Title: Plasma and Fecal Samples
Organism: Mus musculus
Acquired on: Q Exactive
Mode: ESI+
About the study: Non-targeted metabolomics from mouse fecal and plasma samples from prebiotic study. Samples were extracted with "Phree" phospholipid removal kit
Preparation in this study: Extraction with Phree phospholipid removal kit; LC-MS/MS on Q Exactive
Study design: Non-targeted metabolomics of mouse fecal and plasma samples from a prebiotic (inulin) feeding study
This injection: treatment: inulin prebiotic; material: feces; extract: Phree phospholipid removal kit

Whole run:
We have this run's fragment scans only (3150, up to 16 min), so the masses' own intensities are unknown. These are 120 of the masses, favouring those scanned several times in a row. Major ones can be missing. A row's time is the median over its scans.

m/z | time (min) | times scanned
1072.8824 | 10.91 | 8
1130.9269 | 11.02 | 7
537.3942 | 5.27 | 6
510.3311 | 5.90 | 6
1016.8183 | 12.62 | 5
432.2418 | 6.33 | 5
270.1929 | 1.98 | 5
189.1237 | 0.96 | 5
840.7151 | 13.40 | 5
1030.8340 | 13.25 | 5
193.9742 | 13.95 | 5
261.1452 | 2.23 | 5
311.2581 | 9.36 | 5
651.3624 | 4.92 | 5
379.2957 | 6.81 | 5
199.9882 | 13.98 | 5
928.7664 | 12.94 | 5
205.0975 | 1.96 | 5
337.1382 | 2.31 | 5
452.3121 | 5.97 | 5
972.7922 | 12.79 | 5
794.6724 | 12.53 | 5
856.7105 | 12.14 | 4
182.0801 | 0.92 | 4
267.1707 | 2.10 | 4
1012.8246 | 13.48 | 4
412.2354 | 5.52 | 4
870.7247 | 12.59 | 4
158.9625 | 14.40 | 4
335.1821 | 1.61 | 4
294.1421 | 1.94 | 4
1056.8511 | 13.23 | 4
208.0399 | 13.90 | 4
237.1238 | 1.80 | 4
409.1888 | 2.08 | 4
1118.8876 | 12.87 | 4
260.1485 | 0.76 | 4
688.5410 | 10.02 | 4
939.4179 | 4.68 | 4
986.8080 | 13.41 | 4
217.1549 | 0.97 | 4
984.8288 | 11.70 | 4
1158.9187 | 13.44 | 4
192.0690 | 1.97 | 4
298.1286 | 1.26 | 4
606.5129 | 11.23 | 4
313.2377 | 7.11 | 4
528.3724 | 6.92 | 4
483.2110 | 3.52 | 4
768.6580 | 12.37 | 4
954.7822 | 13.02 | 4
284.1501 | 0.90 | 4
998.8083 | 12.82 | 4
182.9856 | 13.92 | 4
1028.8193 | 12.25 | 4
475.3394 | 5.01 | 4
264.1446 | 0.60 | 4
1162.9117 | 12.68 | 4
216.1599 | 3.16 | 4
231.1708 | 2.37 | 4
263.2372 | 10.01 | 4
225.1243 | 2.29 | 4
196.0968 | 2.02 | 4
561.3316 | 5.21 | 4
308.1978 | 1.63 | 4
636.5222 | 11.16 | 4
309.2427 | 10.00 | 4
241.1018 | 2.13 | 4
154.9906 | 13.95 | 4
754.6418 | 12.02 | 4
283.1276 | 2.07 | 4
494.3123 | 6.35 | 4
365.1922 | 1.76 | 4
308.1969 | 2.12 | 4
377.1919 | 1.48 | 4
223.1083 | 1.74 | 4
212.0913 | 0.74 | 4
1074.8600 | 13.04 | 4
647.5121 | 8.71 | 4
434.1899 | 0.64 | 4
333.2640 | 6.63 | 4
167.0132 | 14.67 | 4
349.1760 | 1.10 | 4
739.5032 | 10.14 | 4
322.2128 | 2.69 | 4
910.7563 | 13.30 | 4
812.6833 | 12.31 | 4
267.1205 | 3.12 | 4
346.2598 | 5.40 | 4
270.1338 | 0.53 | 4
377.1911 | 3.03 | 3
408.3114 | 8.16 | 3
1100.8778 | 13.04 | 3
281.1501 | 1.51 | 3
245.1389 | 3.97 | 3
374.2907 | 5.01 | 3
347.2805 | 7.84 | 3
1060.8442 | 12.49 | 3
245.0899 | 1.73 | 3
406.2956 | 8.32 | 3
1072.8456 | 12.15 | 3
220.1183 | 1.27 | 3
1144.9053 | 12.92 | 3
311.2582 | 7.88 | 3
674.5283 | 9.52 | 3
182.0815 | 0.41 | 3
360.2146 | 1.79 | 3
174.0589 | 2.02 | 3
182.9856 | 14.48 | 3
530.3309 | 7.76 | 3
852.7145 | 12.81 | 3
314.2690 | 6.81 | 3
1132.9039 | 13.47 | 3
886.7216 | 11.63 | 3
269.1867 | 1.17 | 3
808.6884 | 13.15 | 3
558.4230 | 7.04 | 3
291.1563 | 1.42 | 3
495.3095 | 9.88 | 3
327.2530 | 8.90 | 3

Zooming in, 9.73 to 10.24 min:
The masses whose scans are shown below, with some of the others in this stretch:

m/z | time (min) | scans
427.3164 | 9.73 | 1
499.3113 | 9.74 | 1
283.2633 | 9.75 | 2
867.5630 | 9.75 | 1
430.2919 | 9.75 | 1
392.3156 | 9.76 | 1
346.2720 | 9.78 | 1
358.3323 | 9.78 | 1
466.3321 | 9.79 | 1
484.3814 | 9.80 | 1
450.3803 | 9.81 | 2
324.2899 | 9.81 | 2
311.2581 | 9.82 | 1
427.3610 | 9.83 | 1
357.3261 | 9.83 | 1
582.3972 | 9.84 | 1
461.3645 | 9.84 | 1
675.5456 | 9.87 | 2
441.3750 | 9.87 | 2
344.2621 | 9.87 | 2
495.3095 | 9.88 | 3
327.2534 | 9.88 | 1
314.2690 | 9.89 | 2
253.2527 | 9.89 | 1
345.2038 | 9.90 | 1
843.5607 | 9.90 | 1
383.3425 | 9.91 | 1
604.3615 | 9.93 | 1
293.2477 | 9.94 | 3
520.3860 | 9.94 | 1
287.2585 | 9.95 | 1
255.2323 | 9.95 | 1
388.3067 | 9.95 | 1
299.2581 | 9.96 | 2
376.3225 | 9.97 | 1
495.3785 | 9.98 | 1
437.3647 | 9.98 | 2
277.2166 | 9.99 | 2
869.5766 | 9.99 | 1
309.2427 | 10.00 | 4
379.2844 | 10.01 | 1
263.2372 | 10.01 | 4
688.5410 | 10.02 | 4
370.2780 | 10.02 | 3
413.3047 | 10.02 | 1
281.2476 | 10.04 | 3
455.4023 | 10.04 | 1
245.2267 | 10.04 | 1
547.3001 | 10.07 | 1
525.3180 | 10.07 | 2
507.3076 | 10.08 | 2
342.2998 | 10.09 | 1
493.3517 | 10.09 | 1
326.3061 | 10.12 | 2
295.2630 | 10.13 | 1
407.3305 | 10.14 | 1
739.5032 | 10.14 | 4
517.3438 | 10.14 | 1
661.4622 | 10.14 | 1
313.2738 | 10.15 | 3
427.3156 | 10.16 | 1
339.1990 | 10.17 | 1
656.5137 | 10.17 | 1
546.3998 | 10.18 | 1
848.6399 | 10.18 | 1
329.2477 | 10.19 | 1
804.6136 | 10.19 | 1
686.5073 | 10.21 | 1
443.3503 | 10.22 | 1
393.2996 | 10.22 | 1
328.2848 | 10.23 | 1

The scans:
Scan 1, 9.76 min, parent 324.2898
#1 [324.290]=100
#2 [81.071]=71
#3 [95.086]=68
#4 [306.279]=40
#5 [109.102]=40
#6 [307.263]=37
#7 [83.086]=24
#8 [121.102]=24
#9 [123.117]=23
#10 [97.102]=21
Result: Ion C20H38NO2+, likely [M+H]+ of C20H37NO2; structure open. (p = 0.95).
Assigned peaks:
81.071 = C6H9+
83.086 = C6H11+
95.086 = C7H11+
97.102 = C7H13+
109.102 = C8H13+
121.102 = C9H13+
123.117 = C9H15+
306.279 = C20H36NO+ loss of H2O
307.263 = C20H35O2+ loss of NH3
324.290 = precursor

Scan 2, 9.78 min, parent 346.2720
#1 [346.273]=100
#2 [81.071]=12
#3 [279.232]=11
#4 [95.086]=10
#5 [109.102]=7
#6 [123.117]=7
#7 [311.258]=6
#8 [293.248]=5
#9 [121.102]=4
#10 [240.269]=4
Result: Elutes with scan 1, and the two masses fit one molecule, C20H37NO2, as [M+H]+ there and [M+Na]+ here. The ion is then C20H37NNaO2+.
Assigned peaks:
81.071 = C6H9+
95.086 = C7H11+
109.102 = C8H13+
121.102 = C9H13+
123.117 = C9H15+
240.269 = C16H34N+
279.232 = C18H31O2+ loss of C2H6NNa
293.248 = C19H33O2+ loss of CH4NNa
346.273 = precursor

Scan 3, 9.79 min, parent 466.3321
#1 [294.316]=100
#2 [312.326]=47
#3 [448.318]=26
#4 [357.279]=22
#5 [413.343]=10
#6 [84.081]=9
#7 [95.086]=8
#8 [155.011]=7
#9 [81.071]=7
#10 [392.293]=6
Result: Ion C23H49NO6P+, likely [M+H]+ of C23H48NO6P; structure open. (p = 0.90).
Assigned peaks:
81.071 = C6H9+
84.081 = C5H10N+
95.086 = C7H11+
155.011 = C3H8O5P+
294.316 = C20H40N+
312.326 = C20H42NO+
392.293 = C20H43NO4P+ loss of C3H6O2
448.318 = C23H47NO5P+ loss of H2O

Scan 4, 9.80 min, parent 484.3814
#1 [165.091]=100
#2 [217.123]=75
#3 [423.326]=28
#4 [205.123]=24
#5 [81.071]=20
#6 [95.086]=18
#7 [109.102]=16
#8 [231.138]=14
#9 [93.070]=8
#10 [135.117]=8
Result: Best ion formula, uncertain: C31H50NO3+. (p = 0.67).
Assigned peaks:
81.071 = C6H9+
93.070 = C7H9+
95.086 = C7H11+
109.102 = C8H13+
135.117 = C10H15+
165.091 = C10H13O2+
205.123 = C13H17O2+
217.123 = C14H17O2+
231.138 = C15H19O2+
423.326 = C29H43O2+ loss of C2H7NO

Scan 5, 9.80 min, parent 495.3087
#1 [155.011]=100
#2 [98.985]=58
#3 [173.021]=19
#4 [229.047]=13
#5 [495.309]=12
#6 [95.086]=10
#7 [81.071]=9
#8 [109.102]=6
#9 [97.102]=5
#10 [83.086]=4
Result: Ion C24H48O8P+, likely [M+H]+ of C24H47O8P; structure open. (p = 0.99).
Assigned peaks:
81.071 = C6H9+
83.086 = C6H11+
95.086 = C7H11+
97.102 = C7H13+
98.985 = H4O4P+
109.102 = C8H13+
155.011 = C3H8O5P+
173.021 = C3H10O6P+
229.047 = C6H14O7P+
495.309 = precursor

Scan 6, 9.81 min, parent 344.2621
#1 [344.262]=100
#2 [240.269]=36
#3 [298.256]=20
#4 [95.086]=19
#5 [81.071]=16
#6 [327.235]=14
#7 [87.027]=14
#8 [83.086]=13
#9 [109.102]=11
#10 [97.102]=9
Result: Ion C19H38NO2S+, likely [M+H]+ of C19H37NO2S; structure open. (p = 0.88).
Assigned peaks:
81.071 = C6H9+
83.086 = C6H11+
87.027 = C4H7S+
95.086 = C7H11+
97.102 = C7H13+
109.102 = C8H13+
240.269 = C16H34N+
298.256 = C18H36NS+ loss of CH2O2
327.235 = C19H35O2S+ loss of NH3
344.262 = precursor
Chance of each structure for C19H37NO2S [M+H]+:
CCCCCCCCCCCCCCCC1NC(C(=O)O)CS1 (in silico) 0.22
none of these 0.78

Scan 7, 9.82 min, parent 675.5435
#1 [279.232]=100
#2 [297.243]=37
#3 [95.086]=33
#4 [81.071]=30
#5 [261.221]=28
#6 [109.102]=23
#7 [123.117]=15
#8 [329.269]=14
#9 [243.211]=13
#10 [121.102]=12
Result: Fragments with one fitting formula: 123.117 C9H15+, 121.102 C9H13+, 109.102 C8H13+, 95.086 C7H11+, 81.071 C6H9+. Ranked ion formulas (unconfirmed): C38H75O9+, score 0.37; C37H76N2O6P+, score 0.27. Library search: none.

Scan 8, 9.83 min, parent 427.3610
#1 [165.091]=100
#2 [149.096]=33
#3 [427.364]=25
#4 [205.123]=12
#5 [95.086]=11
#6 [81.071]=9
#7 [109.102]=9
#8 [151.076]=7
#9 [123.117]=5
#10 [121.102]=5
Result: Ranked ion formulas (unconfirmed): C26H51O2S+, score 0.59. If C26H51O2S+: assigned product ions: 149.096 C10H13O+, 123.117 C9H15+, 121.102 C9H13+, 109.102 C8H13+, 95.086 C7H11+, 81.071 C6H9+. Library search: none.

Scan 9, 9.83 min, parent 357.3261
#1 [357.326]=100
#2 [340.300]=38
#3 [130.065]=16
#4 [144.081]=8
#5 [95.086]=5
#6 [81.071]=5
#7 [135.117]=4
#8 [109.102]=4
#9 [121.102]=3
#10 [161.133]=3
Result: Best ion formula, uncertain: C24H41N2+. (p = 0.84).
Assigned peaks:
81.071 = C6H9+
95.086 = C7H11+
109.102 = C8H13+
121.102 = C9H13+
130.065 = C9H8N+
135.117 = C10H15+
144.081 = C10H10N+
161.133 = C12H17+
340.300 = C24H38N+ loss of NH3
357.326 = precursor
Chance of each structure for C24H40N2 [M+H]+:
Conessine, CC1C2CCC3C4CC=C5CC(N(C)C)CCC5(C)C4CCC32CN1C 0.26
none of these 0.74

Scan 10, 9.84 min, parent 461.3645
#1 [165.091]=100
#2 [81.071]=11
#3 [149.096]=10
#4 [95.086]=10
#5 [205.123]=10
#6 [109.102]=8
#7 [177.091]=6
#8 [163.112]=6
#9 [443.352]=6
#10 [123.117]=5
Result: Composition C29H49O4+; not identified further. (p = 1.00).
Assigned peaks:
81.071 = C6H9+
95.086 = C7H11+
109.102 = C8H13+
123.117 = C9H15+
149.096 = C10H13O+
163.112 = C11H15O+
165.091 = C10H13O2+
177.091 = C11H13O2+
205.123 = C13H17O2+
443.352 = C29H47O3+ loss of H2O

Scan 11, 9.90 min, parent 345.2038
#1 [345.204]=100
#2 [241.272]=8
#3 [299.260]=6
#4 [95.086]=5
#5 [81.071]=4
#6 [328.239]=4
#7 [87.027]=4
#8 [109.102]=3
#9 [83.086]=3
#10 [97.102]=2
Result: Best ion formula, uncertain: C19H30NaO4+.

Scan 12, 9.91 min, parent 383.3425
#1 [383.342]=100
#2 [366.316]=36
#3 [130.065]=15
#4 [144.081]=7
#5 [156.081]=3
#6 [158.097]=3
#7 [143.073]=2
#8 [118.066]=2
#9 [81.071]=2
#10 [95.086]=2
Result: Composition C26H43N2+; not identified further. (p = 0.98).
Assigned peaks:
81.071 = C6H9+
95.086 = C7H11+
118.066 = C8H8N+
130.065 = C9H8N+
144.081 = C10H10N+
156.081 = C11H10N+
158.097 = C11H12N+
366.316 = C26H40N+ loss of NH3
383.342 = precursor
Chance of each structure for C26H42N2 [M+H]+:
1-pentadecyl-2,3,4,9-tetrahydro-1H-pyrido[3,4-b]indole, CCCCCCCCCCCCCCCC1NCCc2c1[nH]c1ccccc21 0.15
NCCCCCCCCCCCCCCCCCc1ccc2ccccc2n1 (in silico) 0.04
none of these 0.81

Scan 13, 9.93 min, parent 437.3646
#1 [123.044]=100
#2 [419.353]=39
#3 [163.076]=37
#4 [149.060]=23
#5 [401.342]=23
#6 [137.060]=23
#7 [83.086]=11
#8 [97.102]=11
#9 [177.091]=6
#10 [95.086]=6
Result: Ion C27H49O4+, likely [M+H]+ of C27H48O4; structure open. (p = 0.99).
Assigned peaks:
83.086 = C6H11+
95.086 = C7H11+
97.102 = C7H13+
123.044 = C7H7O2+
137.060 = C8H9O2+
149.060 = C9H9O2+
163.076 = C10H11O2+
177.091 = C11H13O2+
401.342 = C27H45O2+ loss of 2 H2O
419.353 = C27H47O3+ loss of H2O
Chance of each structure for C27H48O4 [M+H]+:
OCCCCCCCCCCCCCCCCCCCC(O)Cc1cc(O)cc(O)c1 (in silico) 0.07
CCCCCCC(O)C(O)CCCCCCCCCCCCCc1cc(O)cc(O)c1 (in silico) 0.06
none of these 0.87

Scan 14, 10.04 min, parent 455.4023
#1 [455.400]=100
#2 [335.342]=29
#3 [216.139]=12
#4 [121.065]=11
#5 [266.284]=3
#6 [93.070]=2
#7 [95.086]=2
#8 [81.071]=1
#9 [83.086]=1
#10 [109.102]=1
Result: Fragments with one fitting formula: 121.065 C8H9O+, 95.086 C7H11+, 93.070 C7H9+, 81.071 C6H9+. No formula scored well. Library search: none.

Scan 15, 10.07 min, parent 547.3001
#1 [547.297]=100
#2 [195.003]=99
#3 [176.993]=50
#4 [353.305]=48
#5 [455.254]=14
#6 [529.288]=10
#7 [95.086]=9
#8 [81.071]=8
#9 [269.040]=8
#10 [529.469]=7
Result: Fragments with one fitting formula: 95.086 C7H11+, 81.071 C6H9+. Ranked ion formulas (unconfirmed): C25H49NaO9P+, score 0.49. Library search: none.

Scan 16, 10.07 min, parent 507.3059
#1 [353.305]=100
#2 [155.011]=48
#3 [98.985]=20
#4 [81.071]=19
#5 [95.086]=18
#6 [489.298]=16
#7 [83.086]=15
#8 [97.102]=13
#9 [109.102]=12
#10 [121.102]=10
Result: Fragments with one fitting formula: 121.102 C9H13+, 109.102 C8H13+, 97.102 C7H13+, 95.086 C7H11+, 83.086 C6H11+, 81.071 C6H9+. Ranked ion formulas (unconfirmed): C25H48O8P+, score 0.39; C23H49NaO8P+, score 0.16. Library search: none.

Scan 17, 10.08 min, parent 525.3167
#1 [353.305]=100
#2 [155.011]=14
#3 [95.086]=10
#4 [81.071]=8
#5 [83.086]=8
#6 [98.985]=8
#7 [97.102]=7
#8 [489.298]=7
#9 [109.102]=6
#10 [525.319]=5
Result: Tentatively the lipid LPG 19:1 (C25H49O9P, [M+H]+). (p = 0.56).
Assigned peaks:
81.071 = C6H9+
83.086 = C6H11+
95.086 = C7H11+
97.102 = C7H13+
98.985 = H4O4P+
109.102 = C8H13+
155.011 = C3H8O5P+
353.305 = C22H41O3+
489.298 = C25H46O7P+ loss of 2 H2O
525.319 = precursor

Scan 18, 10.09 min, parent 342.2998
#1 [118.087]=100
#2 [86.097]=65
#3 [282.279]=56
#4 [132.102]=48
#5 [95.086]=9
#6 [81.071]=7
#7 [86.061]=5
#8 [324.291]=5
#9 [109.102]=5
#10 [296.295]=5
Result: Ion C20H40NO3+, likely [M+H]+ of C20H39NO3; structure open. (p = 0.90).
Assigned peaks:
81.071 = C6H9+
86.061 = C4H8NO+
86.097 = C5H12N+
95.086 = C7H11+
109.102 = C8H13+
118.087 = C5H12NO2+
132.102 = C6H14NO2+
282.279 = C18H36NO+ loss of C2H4O2
296.295 = C19H38NO+ loss of CH2O2
324.291 = C20H38NO2+ loss of H2O

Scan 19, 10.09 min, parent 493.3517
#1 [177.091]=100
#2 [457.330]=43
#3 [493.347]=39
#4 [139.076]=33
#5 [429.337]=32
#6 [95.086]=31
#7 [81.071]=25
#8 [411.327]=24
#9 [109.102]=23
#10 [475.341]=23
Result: Composition C29H49O6+; not identified further. (p = 0.98).
Assigned peaks:
81.071 = C6H9+
95.086 = C7H11+
109.102 = C8H13+
139.076 = C8H11O2+
177.091 = C11H13O2+
411.327 = C28H43O2+
429.337 = C28H45O3+ loss of CH2O2 + H2O
457.330 = C29H45O4+ loss of 2 H2O
475.341 = C29H47O5+ loss of H2O

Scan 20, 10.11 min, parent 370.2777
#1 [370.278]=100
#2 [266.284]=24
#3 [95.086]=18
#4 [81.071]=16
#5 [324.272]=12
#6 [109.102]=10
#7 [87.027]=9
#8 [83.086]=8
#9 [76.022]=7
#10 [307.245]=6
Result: Best ion formula, uncertain: C21H40NO2S+. (p = 0.55).
Assigned peaks:
76.022 = C2H6NS+
81.071 = C6H9+
83.086 = C6H11+
87.027 = C4H7S+
95.086 = C7H11+
109.102 = C8H13+
266.284 = C18H36N+
307.245 = C20H35S+ loss of CH5NO2
324.272 = C20H38NS+ loss of CH2O2
370.278 = precursor
Chance of each structure for C21H39NO2S [M+H]+:
CCCCCCCCC=CCCCCCCCC1NC(C(=O)O)CS1 (in silico) 0.21
none of these 0.79

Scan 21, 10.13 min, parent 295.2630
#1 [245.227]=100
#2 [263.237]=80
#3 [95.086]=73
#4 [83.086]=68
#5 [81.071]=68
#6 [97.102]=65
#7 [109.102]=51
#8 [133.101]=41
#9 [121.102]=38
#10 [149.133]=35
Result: Ion C19H35O2+, likely [M+H]+ of C19H34O2; structure open. (p = 0.83).
Assigned peaks:
81.071 = C6H9+
83.086 = C6H11+
95.086 = C7H11+
97.102 = C7H13+
109.102 = C8H13+
121.102 = C9H13+
133.101 = C10H13+
149.133 = C11H17+
245.227 = C18H29+
263.237 = C18H31O+ loss of CH4O

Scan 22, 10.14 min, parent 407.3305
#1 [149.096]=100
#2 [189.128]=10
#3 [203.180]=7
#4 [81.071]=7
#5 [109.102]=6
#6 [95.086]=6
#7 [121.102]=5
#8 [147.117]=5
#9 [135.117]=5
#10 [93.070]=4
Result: Best ion formula, uncertain: C29H43O+. This ion alone may not settle the call. (p = 0.63).
Assigned peaks:
81.071 = C6H9+
93.070 = C7H9+
95.086 = C7H11+
109.102 = C8H13+
121.102 = C9H13+
135.117 = C10H15+
147.117 = C11H15+
149.096 = C10H13O+
189.128 = C13H17O+
203.180 = C15H23+

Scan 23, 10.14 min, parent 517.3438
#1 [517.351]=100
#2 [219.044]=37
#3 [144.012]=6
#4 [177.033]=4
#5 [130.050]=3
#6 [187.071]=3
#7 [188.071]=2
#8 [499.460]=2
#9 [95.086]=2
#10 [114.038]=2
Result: Fragments with one fitting formula: 130.050 C5H8NO3+, 95.086 C7H11+. No formula scored well. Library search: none.

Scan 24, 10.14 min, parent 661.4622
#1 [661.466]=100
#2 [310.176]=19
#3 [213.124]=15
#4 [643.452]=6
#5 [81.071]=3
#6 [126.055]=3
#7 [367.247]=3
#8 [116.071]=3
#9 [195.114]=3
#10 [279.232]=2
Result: Ion C37H66NaO8+, likely [M+Na]+ of C37H66O8; structure open. (p = 0.83).
Assigned peaks:
81.071 = C6H9+
279.232 = C18H31O2+
367.247 = C19H36NaO5+
661.466 = precursor

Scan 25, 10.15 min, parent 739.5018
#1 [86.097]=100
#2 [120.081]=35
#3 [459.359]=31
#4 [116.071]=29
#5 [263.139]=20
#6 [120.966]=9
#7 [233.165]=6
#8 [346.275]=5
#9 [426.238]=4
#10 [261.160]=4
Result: Ion C42H67N4O7+, likely [M+H]+ of C42H66N4O7; structure open. (p = 0.90).
Assigned peaks:
86.097 = C5H12N+
116.071 = C5H10NO2+
120.081 = C8H10N+
233.165 = C14H21N2O+
263.139 = C14H19N2O3+
346.275 = C22H36NO2+
459.359 = C28H47N2O3+
Chance of each structure for C42H66N4O7 [M+H]+:
CCCCCC=CCC=CCCCCCCCC(=O)NC(C(=O)NC(C(=O)NC(Cc1ccccc1)C(=O)N1CCCC1C(=O)O)C(C)CC)C(C)O (in silico) 0.18
none of these 0.82

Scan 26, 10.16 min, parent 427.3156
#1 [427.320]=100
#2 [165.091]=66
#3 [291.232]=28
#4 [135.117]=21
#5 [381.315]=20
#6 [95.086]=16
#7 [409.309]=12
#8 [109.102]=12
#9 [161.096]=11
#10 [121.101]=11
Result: Fragments with one fitting formula: 135.117 C10H15+, 121.101 C9H13+, 109.102 C8H13+, 95.086 C7H11+. Ranked ion formulas (unconfirmed): C23H43N2O5+, score 0.23. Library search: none.

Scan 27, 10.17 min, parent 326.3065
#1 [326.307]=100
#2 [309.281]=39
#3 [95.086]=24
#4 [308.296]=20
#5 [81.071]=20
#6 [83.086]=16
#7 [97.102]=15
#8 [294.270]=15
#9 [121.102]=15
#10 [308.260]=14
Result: Composition C20H40NO2+; not identified further. (p = 1.00). Class: Organonitrogen compounds.
Assigned peaks:
81.071 = C6H9+
83.086 = C6H11+
95.086 = C7H11+
97.102 = C7H13+
121.102 = C9H13+
308.296 = C20H38NO+ loss of H2O
326.307 = precursor

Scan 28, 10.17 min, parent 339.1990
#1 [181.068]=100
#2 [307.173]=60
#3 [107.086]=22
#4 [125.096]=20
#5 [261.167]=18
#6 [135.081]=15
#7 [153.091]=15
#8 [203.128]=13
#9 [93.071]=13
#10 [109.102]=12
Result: Losses from the precursor: CH4O to 307.173. Fragments with one fitting formula: 135.081 C9H11O+, 125.096 C8H13O+, 109.102 C8H13+, 107.086 C8H11+, 93.071 C7H9+. Ranked ion formulas (unconfirmed): C19H31O3S+, score 0.45. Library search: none.

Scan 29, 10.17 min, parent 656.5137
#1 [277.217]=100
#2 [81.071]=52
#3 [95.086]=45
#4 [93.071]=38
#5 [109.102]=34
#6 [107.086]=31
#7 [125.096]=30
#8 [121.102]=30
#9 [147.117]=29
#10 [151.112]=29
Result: Best ion formula, uncertain: C37H70NO8+. This scan alone may not settle the call. (p = 0.57).
Assigned peaks:
81.071 = C6H9+
93.071 = C7H9+
95.086 = C7H11+
107.086 = C8H11+
109.102 = C8H13+
121.102 = C9H13+
125.096 = C8H13O+
147.117 = C11H15+
151.112 = C10H15O+
277.217 = C18H29O2+

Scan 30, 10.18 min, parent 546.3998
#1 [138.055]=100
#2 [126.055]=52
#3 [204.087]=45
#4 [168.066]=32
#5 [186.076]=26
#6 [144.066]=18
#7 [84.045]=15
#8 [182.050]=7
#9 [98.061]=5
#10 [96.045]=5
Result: Fragments with one fitting formula: 144.066 C6H10NO3+, 126.055 C6H8NO2+, 98.061 C5H8NO+, 84.045 C4H6NO+. Commonly read as 84.045 (glutamate or glutamine fragment), though other structures fit. No formula scored well. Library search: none.

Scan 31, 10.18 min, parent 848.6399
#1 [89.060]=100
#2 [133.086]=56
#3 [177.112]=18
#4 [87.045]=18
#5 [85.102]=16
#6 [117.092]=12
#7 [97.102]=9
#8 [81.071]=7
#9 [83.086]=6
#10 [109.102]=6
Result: Fragments with one fitting formula: 133.086 C6H13O3+, 117.092 C6H13O2+, 109.102 C8H13+, 97.102 C7H13+, 89.060 C4H9O2+, 87.045 C4H7O2+, 85.102 C6H13+, 83.086 C6H11+, 81.071 C6H9+. Commonly read as 133.086 (polyethylene glycol unit), 89.060 (polyethylene glycol unit), though other structures fit. No formula scored well. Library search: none.

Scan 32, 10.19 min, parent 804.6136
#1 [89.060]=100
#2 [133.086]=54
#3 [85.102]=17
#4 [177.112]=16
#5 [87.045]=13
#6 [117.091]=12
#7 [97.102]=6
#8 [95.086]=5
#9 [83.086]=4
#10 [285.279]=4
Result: Fragments with one fitting formula: 117.091 C6H13O2+, 97.102 C7H13+, 95.086 C7H11+, 89.060 C4H9O2+, 87.045 C4H7O2+, 85.102 C6H13+. Commonly read as 89.060 (polyethylene glycol unit), though other structures fit. No formula scored well. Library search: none.

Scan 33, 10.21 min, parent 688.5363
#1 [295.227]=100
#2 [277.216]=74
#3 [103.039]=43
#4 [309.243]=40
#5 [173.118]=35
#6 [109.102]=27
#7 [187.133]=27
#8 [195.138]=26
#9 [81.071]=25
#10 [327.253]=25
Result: Ranked ion formulas (unconfirmed): C38H74NO9+, score 0.79. Top candidate: [M+H]+ of C38H73NO9. If C38H74NO9+: assigned product ions: 327.253 C19H35O4+, 309.243 C19H33O3+, 295.227 C18H31O3+, 277.216 C18H29O2+, 195.138 C12H19O2+, 187.133 C10H19O3+, 173.118 C9H17O3+, 109.102 C8H13+, 103.039 C4H7O3+, 81.071 C6H9+. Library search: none.

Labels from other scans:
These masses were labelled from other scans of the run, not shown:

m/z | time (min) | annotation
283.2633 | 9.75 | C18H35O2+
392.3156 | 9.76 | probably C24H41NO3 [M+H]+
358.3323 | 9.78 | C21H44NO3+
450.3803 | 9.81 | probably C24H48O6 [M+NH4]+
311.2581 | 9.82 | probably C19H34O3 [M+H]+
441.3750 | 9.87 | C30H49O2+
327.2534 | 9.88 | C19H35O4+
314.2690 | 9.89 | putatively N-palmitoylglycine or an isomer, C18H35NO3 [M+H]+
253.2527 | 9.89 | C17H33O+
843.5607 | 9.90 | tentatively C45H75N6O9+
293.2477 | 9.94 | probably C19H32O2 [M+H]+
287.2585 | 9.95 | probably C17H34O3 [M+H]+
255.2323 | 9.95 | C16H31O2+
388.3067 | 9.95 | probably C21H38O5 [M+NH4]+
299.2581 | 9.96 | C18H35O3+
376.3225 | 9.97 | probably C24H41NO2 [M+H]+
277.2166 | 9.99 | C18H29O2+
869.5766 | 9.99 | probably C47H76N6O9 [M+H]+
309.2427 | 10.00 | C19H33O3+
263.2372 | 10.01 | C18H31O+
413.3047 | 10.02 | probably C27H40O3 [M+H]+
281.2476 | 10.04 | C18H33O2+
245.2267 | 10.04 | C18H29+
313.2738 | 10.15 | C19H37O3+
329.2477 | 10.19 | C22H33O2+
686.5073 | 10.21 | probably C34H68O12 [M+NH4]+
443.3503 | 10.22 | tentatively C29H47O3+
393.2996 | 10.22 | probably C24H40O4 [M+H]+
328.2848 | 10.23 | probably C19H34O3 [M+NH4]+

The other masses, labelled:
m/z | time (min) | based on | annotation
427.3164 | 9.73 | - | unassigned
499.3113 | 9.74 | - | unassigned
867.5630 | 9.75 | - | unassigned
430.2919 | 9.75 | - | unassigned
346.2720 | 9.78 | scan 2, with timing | probably [M+Na]+ of the molecule that gives 324.2899 (C20H37NO2)
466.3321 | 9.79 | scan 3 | probably C23H48NO6P [M+H]+
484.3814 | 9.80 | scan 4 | tentatively C31H50NO3+
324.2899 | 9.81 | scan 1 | probably C20H37NO2 [M+H]+
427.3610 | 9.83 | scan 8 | unassigned
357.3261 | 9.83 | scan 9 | tentatively C24H41N2+
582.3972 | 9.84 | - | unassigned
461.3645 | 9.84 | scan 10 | C29H49O4+
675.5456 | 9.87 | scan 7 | unassigned
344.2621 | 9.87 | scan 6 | probably C19H37NO2S [M+H]+
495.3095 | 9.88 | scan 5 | probably C24H47O8P [M+H]+
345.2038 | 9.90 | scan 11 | tentatively C19H30NaO4+
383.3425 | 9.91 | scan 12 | C26H43N2+
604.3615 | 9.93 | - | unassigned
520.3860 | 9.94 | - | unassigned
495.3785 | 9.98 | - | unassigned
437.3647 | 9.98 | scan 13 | probably C27H48O4 [M+H]+
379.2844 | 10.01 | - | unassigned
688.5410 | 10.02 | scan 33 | unassigned
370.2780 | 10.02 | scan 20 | tentatively C21H40NO2S+
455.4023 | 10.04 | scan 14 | unassigned
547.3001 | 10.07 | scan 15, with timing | probably [M+Na]+ of the molecule that gives 525.3180 (tentatively LPG 19:1)
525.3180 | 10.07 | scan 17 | tentatively LPG 19:1, C25H49O9P [M+H]+
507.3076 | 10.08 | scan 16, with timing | probably [M+H-H2O]+ of the molecule that gives 525.3180 (tentatively LPG 19:1)
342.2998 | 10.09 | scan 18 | probably C20H39NO3 [M+H]+
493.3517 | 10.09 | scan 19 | C29H49O6+
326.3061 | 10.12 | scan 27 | C20H40NO2+
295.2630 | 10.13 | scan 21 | probably C19H34O2 [M+H]+
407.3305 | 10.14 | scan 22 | tentatively C29H43O+
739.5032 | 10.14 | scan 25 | probably C42H66N4O7 [M+H]+
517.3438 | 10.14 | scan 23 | unassigned
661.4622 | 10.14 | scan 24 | probably C37H66O8 [M+Na]+
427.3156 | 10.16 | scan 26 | unassigned
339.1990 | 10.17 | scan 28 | unassigned
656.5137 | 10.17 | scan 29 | tentatively C37H70NO8+
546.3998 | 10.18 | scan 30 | unassigned
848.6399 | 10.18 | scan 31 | unassigned
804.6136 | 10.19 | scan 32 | unassigned

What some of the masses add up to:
- At 9.81 min, 2 masses probably come from one molecule, C20H37NO2: 324.2899 [M+H]+ and 346.2720 [M+Na]+.
- At 10.07 min, 3 masses probably come from one molecule, tentatively LPG 19:1 (C25H49O9P): 525.3180 [M+H]+, 547.3001 [M+Na]+ and 507.3076 [M+H-H2O]+.